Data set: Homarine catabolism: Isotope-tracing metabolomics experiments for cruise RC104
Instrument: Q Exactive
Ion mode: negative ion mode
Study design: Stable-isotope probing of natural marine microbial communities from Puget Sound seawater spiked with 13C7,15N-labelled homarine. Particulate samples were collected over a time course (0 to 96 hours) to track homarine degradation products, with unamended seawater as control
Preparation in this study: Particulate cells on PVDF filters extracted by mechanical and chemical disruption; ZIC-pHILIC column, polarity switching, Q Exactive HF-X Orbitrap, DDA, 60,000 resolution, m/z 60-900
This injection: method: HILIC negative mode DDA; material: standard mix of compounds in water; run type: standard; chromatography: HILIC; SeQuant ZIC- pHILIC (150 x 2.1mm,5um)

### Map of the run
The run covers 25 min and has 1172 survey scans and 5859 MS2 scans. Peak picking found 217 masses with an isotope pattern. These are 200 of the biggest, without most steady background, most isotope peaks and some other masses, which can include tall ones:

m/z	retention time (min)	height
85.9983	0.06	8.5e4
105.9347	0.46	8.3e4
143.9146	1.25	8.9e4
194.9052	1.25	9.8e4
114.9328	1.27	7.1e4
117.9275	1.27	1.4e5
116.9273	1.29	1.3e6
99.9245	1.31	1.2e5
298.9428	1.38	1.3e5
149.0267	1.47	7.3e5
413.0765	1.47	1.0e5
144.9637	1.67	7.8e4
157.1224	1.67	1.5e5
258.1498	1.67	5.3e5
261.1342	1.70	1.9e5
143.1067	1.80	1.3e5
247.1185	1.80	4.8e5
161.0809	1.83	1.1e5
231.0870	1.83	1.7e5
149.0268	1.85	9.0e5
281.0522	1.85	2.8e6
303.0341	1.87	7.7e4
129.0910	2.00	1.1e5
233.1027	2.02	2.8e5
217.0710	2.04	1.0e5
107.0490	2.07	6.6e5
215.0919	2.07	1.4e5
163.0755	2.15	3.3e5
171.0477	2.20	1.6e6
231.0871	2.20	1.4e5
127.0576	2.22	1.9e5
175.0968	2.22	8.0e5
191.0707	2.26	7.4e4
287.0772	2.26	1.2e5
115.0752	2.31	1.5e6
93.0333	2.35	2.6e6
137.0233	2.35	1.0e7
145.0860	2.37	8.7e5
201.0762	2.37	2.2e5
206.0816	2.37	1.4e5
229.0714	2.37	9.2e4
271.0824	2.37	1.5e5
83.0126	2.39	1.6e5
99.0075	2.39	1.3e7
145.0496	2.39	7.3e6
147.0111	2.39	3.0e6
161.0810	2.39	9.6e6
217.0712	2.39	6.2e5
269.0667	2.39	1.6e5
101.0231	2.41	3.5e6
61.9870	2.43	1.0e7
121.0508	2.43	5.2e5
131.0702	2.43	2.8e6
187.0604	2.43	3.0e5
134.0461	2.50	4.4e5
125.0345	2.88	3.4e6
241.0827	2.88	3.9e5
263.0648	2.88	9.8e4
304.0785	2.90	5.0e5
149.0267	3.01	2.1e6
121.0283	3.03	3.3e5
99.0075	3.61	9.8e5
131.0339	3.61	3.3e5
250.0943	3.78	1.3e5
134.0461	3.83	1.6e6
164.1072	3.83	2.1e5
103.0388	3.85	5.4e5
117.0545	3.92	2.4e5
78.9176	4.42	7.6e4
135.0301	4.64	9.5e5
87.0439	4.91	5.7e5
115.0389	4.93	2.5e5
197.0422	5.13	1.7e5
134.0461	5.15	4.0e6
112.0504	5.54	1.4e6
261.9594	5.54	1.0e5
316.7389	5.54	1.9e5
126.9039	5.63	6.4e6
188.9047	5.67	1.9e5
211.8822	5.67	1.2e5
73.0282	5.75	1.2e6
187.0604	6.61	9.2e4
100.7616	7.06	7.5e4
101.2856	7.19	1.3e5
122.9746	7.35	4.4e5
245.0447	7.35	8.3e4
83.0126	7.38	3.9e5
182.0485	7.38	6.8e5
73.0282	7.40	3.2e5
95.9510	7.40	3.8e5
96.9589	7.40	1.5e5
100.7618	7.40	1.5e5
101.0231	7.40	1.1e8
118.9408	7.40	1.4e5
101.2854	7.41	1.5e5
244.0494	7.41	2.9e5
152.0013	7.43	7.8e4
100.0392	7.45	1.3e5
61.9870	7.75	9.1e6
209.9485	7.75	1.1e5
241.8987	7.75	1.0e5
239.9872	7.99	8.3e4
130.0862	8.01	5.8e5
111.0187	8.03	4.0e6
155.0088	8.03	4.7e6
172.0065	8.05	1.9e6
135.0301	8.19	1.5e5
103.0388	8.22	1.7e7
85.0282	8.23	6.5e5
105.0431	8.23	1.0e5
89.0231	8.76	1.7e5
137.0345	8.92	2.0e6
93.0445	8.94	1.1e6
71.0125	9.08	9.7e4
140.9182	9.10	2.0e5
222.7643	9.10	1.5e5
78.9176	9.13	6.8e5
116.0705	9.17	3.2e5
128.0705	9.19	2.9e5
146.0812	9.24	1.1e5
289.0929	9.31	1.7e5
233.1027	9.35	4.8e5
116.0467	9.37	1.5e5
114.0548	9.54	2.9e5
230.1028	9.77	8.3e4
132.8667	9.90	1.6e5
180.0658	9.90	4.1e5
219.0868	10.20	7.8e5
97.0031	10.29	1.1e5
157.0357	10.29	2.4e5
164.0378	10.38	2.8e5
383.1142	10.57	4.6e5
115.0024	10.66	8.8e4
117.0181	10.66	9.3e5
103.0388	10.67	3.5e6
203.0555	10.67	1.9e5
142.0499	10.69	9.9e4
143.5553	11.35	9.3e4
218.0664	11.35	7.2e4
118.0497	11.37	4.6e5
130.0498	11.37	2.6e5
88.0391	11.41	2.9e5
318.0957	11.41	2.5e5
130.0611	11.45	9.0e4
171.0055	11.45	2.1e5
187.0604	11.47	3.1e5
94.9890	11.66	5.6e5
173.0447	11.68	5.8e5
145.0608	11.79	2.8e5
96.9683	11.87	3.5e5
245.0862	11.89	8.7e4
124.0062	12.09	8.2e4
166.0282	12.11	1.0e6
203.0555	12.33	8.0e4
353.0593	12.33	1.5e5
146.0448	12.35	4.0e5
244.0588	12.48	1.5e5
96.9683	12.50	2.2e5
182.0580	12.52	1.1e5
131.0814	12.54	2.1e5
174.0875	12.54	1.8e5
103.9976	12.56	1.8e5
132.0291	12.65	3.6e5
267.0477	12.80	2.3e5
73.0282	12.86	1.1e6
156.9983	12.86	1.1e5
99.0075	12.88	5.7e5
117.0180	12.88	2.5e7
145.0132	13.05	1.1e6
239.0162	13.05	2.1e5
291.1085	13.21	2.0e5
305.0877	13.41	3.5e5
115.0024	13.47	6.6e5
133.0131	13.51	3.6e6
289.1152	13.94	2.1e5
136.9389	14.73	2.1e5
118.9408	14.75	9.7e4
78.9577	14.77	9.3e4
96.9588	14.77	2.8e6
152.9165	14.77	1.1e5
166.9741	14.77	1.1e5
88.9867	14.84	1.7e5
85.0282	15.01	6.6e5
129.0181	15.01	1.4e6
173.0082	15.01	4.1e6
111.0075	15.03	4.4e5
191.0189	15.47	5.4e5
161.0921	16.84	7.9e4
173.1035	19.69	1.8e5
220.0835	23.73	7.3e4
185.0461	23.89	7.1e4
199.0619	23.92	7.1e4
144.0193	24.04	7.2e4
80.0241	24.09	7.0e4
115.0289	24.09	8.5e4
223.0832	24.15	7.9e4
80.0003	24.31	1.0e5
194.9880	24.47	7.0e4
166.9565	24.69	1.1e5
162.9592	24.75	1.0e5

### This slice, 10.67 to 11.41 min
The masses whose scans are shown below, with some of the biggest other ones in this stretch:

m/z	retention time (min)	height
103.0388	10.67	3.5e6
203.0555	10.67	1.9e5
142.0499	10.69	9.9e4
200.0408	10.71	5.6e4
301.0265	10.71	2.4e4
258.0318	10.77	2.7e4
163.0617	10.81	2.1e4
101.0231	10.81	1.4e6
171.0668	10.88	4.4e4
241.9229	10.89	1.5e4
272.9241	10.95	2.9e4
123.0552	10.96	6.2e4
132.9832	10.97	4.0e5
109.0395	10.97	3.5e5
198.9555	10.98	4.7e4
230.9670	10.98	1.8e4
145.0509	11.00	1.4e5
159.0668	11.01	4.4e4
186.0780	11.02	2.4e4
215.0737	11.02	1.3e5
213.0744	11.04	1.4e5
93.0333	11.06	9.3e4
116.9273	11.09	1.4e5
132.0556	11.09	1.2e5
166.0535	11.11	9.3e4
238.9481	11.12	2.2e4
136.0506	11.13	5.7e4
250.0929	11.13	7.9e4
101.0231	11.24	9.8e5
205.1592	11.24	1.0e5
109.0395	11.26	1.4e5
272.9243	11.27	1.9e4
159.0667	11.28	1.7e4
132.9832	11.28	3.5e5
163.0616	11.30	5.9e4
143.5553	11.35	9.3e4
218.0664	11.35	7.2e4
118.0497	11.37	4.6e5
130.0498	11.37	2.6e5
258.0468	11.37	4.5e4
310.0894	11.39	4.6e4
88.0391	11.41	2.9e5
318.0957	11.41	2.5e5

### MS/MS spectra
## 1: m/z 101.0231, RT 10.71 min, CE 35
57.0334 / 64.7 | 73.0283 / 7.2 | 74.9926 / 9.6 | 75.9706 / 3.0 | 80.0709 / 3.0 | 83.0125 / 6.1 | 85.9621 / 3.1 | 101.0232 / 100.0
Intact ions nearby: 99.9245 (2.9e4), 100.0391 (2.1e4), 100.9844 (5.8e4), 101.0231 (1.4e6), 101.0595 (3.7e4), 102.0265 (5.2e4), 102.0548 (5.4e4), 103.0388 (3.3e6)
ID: Composition C4H5O3-; not identified further. (p = 0.92).
Peak assignments:
- 101.0232 C4H5O3- (precursor)
- 83.0125 C4H3O2- (loss of H2O)
- 73.0283 C3H5O2- (loss of CO)
- 57.0334 C3H5O- (loss of CO2)

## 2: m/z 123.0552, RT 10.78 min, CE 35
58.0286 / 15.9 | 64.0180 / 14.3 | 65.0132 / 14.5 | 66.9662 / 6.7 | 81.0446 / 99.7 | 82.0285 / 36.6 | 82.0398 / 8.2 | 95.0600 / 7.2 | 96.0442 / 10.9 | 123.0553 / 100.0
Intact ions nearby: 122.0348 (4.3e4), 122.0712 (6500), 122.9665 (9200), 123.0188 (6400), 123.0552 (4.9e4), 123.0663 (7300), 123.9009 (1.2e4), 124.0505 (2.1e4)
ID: Mass differences fit HCN to 96.0442, C2H2O to 81.0446. Fragments with one fitting formula: 95.0600 C5H7N2-, 82.0398 C3H4N3-, 82.0285 C4H4NO-, 81.0446 C4H5N2-.

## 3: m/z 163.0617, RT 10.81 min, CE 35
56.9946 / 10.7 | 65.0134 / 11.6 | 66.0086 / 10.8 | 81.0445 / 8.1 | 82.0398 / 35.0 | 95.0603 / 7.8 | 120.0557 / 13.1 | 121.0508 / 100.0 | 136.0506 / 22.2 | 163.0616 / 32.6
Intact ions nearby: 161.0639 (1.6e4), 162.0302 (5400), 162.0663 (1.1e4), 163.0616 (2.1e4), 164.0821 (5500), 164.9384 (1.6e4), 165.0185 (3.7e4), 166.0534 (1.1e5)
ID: Best ion formula, uncertain: C7H7N4O-. Another ion of the same compound would help confirm this. (p = 0.58).
Peak assignments:
- 163.0616 C7H7N4O- (precursor)
- 136.0506 C6H6N3O- (loss of HCN)
- 121.0508 C5H5N4- (loss of C2H2O)
- 120.0557 C6H6N3- (loss of HNCO)
- 95.0603 C5H7N2- (loss of C2N2O)
- 82.0398 C3H4N3- (loss of C4H3NO)
- 81.0445 C4H5N2- (loss of C3H2N2O)
- 65.0134 C3HN2- (loss of C4H6N2O)

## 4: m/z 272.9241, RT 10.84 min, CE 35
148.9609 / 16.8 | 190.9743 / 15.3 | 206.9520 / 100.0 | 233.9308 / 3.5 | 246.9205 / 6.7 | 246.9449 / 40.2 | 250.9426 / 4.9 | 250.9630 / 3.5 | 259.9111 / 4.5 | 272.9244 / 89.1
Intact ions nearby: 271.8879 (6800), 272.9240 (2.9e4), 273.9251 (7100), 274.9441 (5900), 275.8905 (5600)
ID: Reads as inorganic or metal-containing ion. (p = 0.80)

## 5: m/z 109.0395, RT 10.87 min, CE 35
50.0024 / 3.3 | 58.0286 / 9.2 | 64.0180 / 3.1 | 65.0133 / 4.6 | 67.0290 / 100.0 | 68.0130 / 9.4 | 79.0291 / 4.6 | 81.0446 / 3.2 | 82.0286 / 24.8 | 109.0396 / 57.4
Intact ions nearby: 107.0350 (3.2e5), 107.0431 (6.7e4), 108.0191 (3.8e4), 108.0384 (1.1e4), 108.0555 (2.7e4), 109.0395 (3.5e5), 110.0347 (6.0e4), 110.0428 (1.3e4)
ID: Mass differences fit HCN to 82.0286, C2H2O to 67.0290. Fragments with one fitting formula: 82.0286 C4H4NO-, 68.0130 C3H2NO-, 67.0290 C3H3N2-.

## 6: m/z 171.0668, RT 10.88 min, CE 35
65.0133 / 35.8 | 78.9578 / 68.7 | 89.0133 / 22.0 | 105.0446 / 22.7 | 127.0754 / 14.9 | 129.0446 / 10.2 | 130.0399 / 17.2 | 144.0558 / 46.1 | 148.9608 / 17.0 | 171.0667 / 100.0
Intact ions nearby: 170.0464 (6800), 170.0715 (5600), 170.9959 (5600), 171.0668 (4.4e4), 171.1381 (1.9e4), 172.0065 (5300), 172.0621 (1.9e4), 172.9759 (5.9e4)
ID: Best ion formula, uncertain: C9H7N4-. The call may need more than this one scan. (p = 0.66).
Peak assignments:
- 171.0667 C9H7N4- (precursor)
- 144.0558 C8H6N3- (loss of HCN)
- 130.0399 C7H4N3- (loss of C2H3N)
- 129.0446 C8H5N2- (loss of CH2N2)
- 105.0446 C6H5N2- (loss of C3H2N2)
- 65.0133 C3HN2-

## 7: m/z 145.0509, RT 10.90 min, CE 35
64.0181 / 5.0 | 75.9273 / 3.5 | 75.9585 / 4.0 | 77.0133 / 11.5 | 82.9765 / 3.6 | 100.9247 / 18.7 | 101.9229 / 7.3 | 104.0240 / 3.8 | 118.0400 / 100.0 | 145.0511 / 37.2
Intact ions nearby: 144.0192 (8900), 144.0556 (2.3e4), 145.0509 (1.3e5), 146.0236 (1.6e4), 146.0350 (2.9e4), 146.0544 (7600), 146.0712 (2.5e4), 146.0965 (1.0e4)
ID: Ion C7H5N4-, likely [M-H]- of C7H6N4; structure open. (p = 0.78).
Peak assignments:
- 145.0511 C7H5N4- (precursor)
- 118.0400 C6H4N3- (loss of HCN)
- 77.0133 C4HN2- (loss of C3H4N2)
- 64.0181 C4H2N- (loss of C3H3N3)

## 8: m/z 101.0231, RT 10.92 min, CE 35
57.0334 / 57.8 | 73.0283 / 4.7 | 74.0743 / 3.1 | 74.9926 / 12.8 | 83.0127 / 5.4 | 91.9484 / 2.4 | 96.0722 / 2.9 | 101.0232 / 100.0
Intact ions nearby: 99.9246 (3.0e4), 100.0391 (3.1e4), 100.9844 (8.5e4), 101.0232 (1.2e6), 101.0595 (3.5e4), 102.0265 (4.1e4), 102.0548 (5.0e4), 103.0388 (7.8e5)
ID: Composition C4H5O3-; not identified further. (p = 0.92).
Peak assignments:
- 101.0232 C4H5O3- (precursor)
- 83.0127 C4H3O2- (loss of H2O)
- 73.0283 C3H5O2- (loss of CO)
- 57.0334 C3H5O- (loss of CO2)

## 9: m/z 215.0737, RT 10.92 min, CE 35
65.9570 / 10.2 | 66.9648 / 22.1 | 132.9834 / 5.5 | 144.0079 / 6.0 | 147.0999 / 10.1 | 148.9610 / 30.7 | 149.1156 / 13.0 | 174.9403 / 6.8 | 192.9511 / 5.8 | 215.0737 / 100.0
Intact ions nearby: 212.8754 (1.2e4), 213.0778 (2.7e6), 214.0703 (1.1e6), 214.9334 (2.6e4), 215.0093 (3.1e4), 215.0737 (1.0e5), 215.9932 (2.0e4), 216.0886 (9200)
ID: Unknown.

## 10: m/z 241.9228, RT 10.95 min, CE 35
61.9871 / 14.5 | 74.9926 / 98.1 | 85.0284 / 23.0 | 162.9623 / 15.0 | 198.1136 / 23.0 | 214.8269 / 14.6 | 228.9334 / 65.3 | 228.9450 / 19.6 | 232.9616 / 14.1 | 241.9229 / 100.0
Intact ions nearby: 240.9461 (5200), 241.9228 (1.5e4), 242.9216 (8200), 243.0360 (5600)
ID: Reads as inorganic or metal-containing ion. (p = 0.65)

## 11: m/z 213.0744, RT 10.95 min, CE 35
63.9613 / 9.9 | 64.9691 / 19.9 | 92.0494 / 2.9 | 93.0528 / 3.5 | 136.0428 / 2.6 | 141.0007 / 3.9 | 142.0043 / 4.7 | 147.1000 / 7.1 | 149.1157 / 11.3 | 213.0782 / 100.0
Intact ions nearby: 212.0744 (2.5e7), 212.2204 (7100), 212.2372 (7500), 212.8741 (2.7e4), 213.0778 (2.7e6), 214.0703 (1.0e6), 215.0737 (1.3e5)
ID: Fragments with one fitting formula: 92.0494 C6H6N-. The spectrum may be mixed.

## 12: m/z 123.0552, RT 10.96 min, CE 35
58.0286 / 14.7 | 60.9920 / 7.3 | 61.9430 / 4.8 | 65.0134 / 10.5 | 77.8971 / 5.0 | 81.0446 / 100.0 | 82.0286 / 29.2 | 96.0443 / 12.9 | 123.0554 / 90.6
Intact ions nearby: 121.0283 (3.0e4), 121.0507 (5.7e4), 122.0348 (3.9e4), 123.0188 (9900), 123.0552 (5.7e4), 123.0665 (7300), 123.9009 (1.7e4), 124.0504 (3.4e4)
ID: Mass differences fit HCN to 96.0443, C2H2O to 81.0446. Fragments with one fitting formula: 82.0286 C4H4NO-, 81.0446 C4H5N2-.

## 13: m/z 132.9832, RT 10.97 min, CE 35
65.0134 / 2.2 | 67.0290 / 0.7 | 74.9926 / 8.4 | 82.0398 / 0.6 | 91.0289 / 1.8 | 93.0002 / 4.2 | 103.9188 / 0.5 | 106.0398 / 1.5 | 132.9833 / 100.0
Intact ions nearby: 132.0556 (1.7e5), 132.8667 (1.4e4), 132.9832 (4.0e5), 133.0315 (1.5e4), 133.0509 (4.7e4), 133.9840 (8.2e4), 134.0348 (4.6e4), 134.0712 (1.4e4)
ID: No annotation.

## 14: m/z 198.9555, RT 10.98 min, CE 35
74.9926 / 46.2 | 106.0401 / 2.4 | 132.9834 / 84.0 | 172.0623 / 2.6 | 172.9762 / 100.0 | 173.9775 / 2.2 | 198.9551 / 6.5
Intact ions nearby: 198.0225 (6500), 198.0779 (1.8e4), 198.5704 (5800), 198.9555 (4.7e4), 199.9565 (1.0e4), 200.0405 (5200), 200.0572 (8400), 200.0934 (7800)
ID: Reads as inorganic or metal-containing ion. (p = 0.80)

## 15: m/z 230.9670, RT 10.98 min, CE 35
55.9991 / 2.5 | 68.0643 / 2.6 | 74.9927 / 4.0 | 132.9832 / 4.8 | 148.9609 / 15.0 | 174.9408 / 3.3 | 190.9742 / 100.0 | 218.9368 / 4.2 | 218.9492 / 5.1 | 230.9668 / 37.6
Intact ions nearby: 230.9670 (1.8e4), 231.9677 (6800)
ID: Reads as inorganic or metal-containing ion. (p = 0.80)

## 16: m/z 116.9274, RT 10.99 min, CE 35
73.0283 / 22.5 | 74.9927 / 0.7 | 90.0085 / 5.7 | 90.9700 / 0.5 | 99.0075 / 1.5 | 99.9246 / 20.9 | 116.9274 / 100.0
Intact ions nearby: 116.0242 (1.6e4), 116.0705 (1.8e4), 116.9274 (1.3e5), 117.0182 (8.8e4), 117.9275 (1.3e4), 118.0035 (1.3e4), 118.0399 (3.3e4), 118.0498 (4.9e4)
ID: No annotation.

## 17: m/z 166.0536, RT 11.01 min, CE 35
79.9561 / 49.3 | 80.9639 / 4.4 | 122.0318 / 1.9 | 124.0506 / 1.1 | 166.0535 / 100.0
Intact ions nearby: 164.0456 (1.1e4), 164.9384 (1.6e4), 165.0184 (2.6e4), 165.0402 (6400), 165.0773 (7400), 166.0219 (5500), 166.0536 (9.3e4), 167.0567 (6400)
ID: Tentative formulas, best first: C5H12NO3S-, score 0.72. If right, neutral C5H13NO3S, [M-H]-.

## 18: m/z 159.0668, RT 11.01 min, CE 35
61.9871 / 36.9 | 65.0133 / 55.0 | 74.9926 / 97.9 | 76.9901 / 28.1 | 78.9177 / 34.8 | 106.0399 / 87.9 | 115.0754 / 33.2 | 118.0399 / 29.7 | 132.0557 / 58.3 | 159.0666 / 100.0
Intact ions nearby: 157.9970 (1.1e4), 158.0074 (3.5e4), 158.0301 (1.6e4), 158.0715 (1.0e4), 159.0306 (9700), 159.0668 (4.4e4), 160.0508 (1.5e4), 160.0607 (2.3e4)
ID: Best ion formula, uncertain: C8H7N4-. The call may need more than this one scan.

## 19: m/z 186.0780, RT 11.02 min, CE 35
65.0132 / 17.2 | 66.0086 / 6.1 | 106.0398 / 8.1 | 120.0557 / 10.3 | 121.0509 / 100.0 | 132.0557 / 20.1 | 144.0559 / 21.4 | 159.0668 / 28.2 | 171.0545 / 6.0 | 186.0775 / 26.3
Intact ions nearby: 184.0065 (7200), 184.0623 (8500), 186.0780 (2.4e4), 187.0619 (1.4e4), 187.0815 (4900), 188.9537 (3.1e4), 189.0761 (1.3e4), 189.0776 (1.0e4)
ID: Ion C9H8N5-, likely [M-H]- of C9H9N5; structure open. (p = 0.92).
Peak assignments:
- 186.0775 C9H8N5- (precursor)
- 159.0668 C8H7N4- (loss of HCN)
- 144.0559 C8H6N3- (loss of CH2N2)
- 132.0557 C7H6N3- (loss of C2H2N2)
- 121.0509 C5H5N4- (loss of C4H3N)
- 120.0557 C6H6N3- (loss of C3H2N2)
- 106.0398 C5H4N3- (loss of C4H4N2)
- 65.0132 C3HN2-

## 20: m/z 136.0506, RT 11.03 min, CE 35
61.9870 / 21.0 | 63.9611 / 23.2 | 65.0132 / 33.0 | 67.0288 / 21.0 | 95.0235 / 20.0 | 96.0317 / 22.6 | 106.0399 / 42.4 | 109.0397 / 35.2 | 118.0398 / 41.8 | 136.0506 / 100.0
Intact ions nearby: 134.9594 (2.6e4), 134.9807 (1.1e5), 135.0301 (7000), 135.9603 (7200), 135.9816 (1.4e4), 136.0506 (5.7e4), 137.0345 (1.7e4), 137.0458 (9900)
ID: Best ion formula, uncertain: C6H6N3O-. A better scan would help confirm this. (p = 0.86).
Peak assignments:
- 136.0506 C6H6N3O- (precursor)
- 118.0398 C6H4N3- (loss of H2O)
- 109.0397 C5H5N2O- (loss of HCN)
- 106.0399 C5H4N3- (loss of CH2O)
- 96.0317 C4H4N2O-•
- 95.0235 C4H3N2O- (loss of C2H3N)
- 67.0288 C3H3N2- (loss of C3H3NO)
- 65.0132 C3HN2- (loss of C3H5NO)

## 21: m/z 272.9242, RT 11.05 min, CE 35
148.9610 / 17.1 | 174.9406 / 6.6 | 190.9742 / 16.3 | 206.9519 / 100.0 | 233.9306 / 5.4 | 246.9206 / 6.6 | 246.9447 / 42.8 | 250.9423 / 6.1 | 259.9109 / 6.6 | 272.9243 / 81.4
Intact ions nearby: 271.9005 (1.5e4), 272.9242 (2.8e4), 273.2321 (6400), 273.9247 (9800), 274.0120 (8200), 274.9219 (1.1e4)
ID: Reads as inorganic or metal-containing ion. (p = 0.80)

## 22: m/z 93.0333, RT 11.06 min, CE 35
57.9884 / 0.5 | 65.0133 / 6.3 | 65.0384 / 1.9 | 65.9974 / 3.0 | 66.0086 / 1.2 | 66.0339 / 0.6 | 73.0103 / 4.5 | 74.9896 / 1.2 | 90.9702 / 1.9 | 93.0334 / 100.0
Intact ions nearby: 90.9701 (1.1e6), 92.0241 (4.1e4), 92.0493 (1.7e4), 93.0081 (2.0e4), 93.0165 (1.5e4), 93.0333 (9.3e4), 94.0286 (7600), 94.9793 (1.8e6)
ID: Mass differences fit CO to 65.0384.

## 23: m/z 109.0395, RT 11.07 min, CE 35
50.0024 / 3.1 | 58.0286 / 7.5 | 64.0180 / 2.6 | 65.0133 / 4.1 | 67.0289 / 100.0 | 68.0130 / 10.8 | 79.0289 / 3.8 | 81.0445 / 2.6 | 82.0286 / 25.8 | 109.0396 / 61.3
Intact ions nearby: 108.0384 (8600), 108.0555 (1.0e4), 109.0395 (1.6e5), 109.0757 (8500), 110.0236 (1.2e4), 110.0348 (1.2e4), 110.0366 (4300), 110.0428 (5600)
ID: Mass differences fit HCN to 82.0286, C2H2O to 67.0289. Fragments with one fitting formula: 82.0286 C4H4NO-, 68.0130 C3H2NO-, 67.0289 C3H3N2-.

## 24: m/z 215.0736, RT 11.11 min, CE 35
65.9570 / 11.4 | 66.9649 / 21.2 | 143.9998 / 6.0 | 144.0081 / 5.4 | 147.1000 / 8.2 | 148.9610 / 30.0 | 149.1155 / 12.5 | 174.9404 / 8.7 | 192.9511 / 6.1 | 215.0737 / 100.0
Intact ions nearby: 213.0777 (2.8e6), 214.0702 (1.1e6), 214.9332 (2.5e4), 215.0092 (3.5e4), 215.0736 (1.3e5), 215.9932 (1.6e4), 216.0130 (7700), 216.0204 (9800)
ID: Unknown.

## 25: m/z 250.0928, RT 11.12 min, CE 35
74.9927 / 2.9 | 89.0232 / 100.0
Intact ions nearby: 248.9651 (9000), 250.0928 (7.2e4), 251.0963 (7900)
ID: Ion C9H16NO7-, likely [M-H]- of C9H17NO7; structure open. (p = 0.82).
Peak assignments:
- 89.0232 C3H5O3-

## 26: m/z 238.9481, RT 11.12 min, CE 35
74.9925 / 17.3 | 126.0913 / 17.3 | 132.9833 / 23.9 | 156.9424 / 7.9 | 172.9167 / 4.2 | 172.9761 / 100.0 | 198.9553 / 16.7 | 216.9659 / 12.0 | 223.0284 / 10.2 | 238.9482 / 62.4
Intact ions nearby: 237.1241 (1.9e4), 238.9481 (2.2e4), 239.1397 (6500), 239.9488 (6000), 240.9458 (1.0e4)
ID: Reads as inorganic or metal-containing ion. (p = 0.80)

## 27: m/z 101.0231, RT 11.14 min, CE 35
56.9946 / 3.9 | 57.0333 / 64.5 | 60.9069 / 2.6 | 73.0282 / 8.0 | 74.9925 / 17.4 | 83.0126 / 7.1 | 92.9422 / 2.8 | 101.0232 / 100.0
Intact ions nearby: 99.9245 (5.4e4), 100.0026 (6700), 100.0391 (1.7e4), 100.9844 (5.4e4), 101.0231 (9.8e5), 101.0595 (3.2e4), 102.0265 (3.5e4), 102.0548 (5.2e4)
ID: Composition C4H5O3-; not identified further. (p = 0.92).
Peak assignments:
- 101.0232 C4H5O3- (precursor)
- 83.0126 C4H3O2- (loss of H2O)
- 73.0282 C3H5O2- (loss of CO)
- 57.0333 C3H5O- (loss of CO2)

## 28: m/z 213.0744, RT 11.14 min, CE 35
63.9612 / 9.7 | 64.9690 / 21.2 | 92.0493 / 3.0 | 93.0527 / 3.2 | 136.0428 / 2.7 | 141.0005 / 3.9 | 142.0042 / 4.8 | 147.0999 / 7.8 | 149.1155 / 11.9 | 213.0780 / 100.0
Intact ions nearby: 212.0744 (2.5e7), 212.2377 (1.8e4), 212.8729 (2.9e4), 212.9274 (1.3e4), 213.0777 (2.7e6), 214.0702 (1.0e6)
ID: Fragments with one fitting formula: 92.0493 C6H6N-. The spectrum may be mixed.

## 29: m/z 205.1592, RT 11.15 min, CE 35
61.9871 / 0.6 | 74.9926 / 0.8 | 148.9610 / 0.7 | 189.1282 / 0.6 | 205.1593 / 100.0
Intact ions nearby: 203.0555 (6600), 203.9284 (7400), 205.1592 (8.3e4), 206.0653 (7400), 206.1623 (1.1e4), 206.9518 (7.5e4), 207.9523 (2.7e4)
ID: Best ion formula, uncertain: C14H21O-.

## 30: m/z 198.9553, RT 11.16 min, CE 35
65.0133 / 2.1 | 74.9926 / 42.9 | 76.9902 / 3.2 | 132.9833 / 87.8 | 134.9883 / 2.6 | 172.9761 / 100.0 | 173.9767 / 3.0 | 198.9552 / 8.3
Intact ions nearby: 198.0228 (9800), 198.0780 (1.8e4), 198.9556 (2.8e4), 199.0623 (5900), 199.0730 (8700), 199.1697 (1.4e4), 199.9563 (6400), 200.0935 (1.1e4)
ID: Reads as inorganic or metal-containing ion. (p = 0.80) The spectrum may be mixed.

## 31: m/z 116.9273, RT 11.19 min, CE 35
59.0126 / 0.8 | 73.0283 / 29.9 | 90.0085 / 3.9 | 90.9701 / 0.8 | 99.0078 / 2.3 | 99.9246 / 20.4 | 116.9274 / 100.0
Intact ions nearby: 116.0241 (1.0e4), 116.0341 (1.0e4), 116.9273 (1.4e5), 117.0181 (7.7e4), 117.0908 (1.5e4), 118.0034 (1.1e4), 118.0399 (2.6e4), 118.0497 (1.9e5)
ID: Unknown.

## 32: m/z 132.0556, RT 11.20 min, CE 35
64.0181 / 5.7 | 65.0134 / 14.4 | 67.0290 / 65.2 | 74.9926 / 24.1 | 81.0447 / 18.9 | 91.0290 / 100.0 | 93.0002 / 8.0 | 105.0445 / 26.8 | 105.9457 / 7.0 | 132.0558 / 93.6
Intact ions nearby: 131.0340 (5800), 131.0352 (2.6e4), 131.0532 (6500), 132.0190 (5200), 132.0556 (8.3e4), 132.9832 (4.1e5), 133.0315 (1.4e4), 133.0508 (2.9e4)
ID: Best ion formula, uncertain: C7H6N3-. The call may need more than this one scan. (p = 0.70).
Peak assignments:
- 132.0558 C7H6N3- (precursor)
- 105.0445 C6H5N2- (loss of HCN)
- 91.0290 C5H3N2- (loss of C2H3N)
- 67.0290 C3H3N2- (loss of C4H3N)
- 65.0134 C3HN2- (loss of C4H5N)
- 64.0181 C4H2N- (loss of C3H4N2)

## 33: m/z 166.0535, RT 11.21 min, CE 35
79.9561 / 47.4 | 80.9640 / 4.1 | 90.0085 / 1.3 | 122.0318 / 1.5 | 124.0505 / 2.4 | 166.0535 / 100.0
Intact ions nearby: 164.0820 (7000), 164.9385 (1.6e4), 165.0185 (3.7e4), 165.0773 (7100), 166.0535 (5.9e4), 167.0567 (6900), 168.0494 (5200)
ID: Tentative formulas, best first: C5H12NO3S-, score 0.64. If right, neutral C5H13NO3S, [M-H]-.

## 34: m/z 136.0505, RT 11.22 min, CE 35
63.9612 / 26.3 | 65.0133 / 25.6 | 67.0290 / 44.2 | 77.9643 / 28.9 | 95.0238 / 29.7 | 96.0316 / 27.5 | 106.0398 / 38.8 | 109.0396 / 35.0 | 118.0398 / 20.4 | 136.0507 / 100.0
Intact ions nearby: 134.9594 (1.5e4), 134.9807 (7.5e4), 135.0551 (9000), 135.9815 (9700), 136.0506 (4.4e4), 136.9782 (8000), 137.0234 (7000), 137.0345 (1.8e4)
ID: Ion C6H6N3O-, likely [M-H]- of C6H7N3O; structure open. A better scan would help confirm this. (p = 0.70).
Peak assignments:
- 136.0507 C6H6N3O- (precursor)
- 118.0398 C6H4N3- (loss of H2O)
- 109.0396 C5H5N2O- (loss of HCN)
- 106.0398 C5H4N3- (loss of CH2O)
- 96.0316 C4H4N2O-•
- 95.0238 C4H3N2O- (loss of C2H3N)
- 67.0290 C3H3N2- (loss of C3H3NO)
- 65.0133 C3HN2- (loss of C3H5NO)

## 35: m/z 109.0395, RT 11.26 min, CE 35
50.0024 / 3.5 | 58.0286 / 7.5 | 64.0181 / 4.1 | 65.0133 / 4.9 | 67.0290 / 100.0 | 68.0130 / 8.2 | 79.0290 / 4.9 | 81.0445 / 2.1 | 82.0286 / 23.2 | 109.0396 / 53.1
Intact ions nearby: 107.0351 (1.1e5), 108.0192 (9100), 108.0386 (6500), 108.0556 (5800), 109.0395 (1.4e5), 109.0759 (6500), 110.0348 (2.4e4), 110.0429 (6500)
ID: Mass differences fit HCN to 82.0286, C2H2O to 67.0290. Fragments with one fitting formula: 82.0286 C4H4NO-, 68.0130 C3H2NO-, 67.0290 C3H3N2-.

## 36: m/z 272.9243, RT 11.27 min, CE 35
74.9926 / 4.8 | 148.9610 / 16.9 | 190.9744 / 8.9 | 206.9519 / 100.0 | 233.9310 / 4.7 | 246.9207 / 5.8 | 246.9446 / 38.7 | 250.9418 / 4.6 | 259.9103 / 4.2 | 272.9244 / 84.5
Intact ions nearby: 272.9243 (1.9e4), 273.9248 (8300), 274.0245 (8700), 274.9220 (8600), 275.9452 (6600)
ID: Reads as inorganic or metal-containing ion. (p = 0.80)

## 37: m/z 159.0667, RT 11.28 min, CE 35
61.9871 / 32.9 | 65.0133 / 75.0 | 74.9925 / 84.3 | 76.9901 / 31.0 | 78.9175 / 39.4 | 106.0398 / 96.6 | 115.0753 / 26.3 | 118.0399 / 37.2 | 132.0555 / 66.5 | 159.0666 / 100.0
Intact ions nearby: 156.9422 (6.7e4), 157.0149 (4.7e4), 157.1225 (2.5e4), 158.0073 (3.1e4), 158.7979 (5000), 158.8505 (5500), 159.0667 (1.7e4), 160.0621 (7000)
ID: Best ion formula, uncertain: C8H7N4-. The call may need more than this one scan. (p = 0.80).
Peak assignments:
- 159.0666 C8H7N4- (precursor)
- 132.0555 C7H6N3- (loss of HCN)
- 118.0399 C6H4N3- (loss of C2H3N)
- 106.0398 C5H4N3- (loss of C3H3N)
- 65.0133 C3HN2- (loss of C5H6N2)

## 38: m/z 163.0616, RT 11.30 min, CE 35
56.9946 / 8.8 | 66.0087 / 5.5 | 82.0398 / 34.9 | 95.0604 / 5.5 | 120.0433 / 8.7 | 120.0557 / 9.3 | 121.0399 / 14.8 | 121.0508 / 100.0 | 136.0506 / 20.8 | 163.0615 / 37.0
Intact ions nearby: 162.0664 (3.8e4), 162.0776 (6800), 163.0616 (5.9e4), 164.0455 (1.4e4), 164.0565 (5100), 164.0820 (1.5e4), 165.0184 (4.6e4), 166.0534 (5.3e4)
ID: Best ion formula, uncertain: C7H7N4O-. The call may need more than this one scan. (p = 0.84).
Possible structures for C7H8N4O [M-H]- (probability):
- 0.07 2,5-dimethyl-1H-[1,2,4]triazolo[1,5-a]pyrimidin-7-one, Cc1cc(=O)n2[nH]c(C)nc2n1
- 0.03 N-(4-cyano-1-methylpyrazol-5-yl)acetamide, CC(=O)Nc1c(C#N)cnn1C
- 0.90 none of these
Peak assignments:
- 163.0615 C7H7N4O- (precursor)
- 136.0506 C6H6N3O- (loss of HCN)
- 121.0508 C5H5N4- (loss of C2H2O)
- 121.0399 C6H5N2O- (loss of CH2N2)
- 120.0557 C6H6N3- (loss of HNCO)
- 95.0604 C5H7N2- (loss of C2N2O)
- 82.0398 C3H4N3- (loss of C4H3NO)

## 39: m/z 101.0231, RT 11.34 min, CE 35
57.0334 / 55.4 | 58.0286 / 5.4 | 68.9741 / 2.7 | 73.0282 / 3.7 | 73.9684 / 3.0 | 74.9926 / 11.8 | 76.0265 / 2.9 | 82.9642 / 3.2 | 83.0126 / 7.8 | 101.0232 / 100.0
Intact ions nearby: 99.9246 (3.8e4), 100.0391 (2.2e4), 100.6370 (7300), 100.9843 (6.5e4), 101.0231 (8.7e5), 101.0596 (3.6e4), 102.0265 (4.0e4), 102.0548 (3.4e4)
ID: Composition C4H5O3-; not identified further. (p = 0.92).
Peak assignments:
- 101.0232 C4H5O3- (precursor)
- 83.0126 C4H3O2- (loss of H2O)
- 73.0282 C3H5O2- (loss of CO)
- 57.0334 C3H5O- (loss of CO2)

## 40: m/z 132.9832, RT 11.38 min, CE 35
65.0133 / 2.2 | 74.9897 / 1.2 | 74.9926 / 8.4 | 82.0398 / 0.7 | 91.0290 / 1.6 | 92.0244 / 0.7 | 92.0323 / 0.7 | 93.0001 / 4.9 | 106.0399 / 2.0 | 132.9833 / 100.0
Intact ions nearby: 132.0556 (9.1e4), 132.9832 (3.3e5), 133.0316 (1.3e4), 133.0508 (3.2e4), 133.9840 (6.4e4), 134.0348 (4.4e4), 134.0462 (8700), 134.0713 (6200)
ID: Unassigned.

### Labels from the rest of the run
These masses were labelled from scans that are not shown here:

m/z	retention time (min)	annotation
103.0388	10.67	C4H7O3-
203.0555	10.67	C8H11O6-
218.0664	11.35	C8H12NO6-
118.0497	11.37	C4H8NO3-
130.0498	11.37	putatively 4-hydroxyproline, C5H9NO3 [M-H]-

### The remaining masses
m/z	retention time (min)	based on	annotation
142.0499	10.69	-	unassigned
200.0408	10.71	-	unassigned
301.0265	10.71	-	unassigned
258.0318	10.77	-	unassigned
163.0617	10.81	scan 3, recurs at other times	tentatively C7H7N4O- (perhaps background, or a peak's tail)
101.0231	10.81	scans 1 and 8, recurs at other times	C4H5O3- (perhaps background, or a peak's tail)
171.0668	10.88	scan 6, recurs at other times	tentatively C9H7N4- (perhaps background, or a peak's tail)
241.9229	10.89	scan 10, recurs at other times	probably an inorganic or metal-containing ion (perhaps background, or a peak's tail)
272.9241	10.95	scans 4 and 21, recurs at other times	probably an inorganic or metal-containing ion (perhaps background, or a peak's tail)
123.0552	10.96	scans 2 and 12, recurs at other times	unassigned (perhaps background, or a peak's tail)
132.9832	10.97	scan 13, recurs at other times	unassigned (perhaps background, or a peak's tail)
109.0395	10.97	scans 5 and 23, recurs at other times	unassigned (perhaps background, or a peak's tail)
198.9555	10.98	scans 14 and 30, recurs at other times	probably an inorganic or metal-containing ion (perhaps background, or a peak's tail)
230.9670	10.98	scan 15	probably an inorganic or metal-containing ion
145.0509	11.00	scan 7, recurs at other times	probably C7H6N4 [M-H]- (perhaps background, or a peak's tail)
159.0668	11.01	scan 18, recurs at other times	tentatively C8H7N4- (perhaps background, or a peak's tail)
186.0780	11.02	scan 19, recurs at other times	probably C9H9N5 [M-H]- (perhaps background, or a peak's tail)
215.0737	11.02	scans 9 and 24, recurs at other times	unassigned (perhaps background, or a peak's tail)
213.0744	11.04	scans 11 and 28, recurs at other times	unassigned (perhaps background, or a peak's tail)
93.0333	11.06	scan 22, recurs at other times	unassigned (perhaps background, or a peak's tail)
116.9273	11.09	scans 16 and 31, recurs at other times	unassigned (perhaps background, or a peak's tail)
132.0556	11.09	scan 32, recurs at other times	tentatively C7H6N3- (perhaps background, or a peak's tail)
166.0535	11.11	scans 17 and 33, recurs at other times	unassigned (perhaps background, or a peak's tail)
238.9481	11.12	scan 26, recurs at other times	probably an inorganic or metal-containing ion (perhaps background, or a peak's tail)
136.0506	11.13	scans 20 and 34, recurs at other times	probably C6H7N3O [M-H]- (perhaps background, or a peak's tail)
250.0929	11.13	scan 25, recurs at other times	probably C9H17NO7 [M-H]- (perhaps background, or a peak's tail)
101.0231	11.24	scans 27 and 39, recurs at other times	C4H5O3- (perhaps background, or a peak's tail)
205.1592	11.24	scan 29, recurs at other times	tentatively C14H21O- (perhaps background, or a peak's tail)
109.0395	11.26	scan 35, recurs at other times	unassigned (perhaps background, or a peak's tail)
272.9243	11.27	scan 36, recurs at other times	probably an inorganic or metal-containing ion (perhaps background, or a peak's tail)
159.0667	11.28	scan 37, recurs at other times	tentatively C8H7N4- (perhaps background, or a peak's tail)
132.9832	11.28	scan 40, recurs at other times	unassigned (perhaps background, or a peak's tail)
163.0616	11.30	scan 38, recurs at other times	tentatively C7H7N4O- (perhaps background, or a peak's tail)
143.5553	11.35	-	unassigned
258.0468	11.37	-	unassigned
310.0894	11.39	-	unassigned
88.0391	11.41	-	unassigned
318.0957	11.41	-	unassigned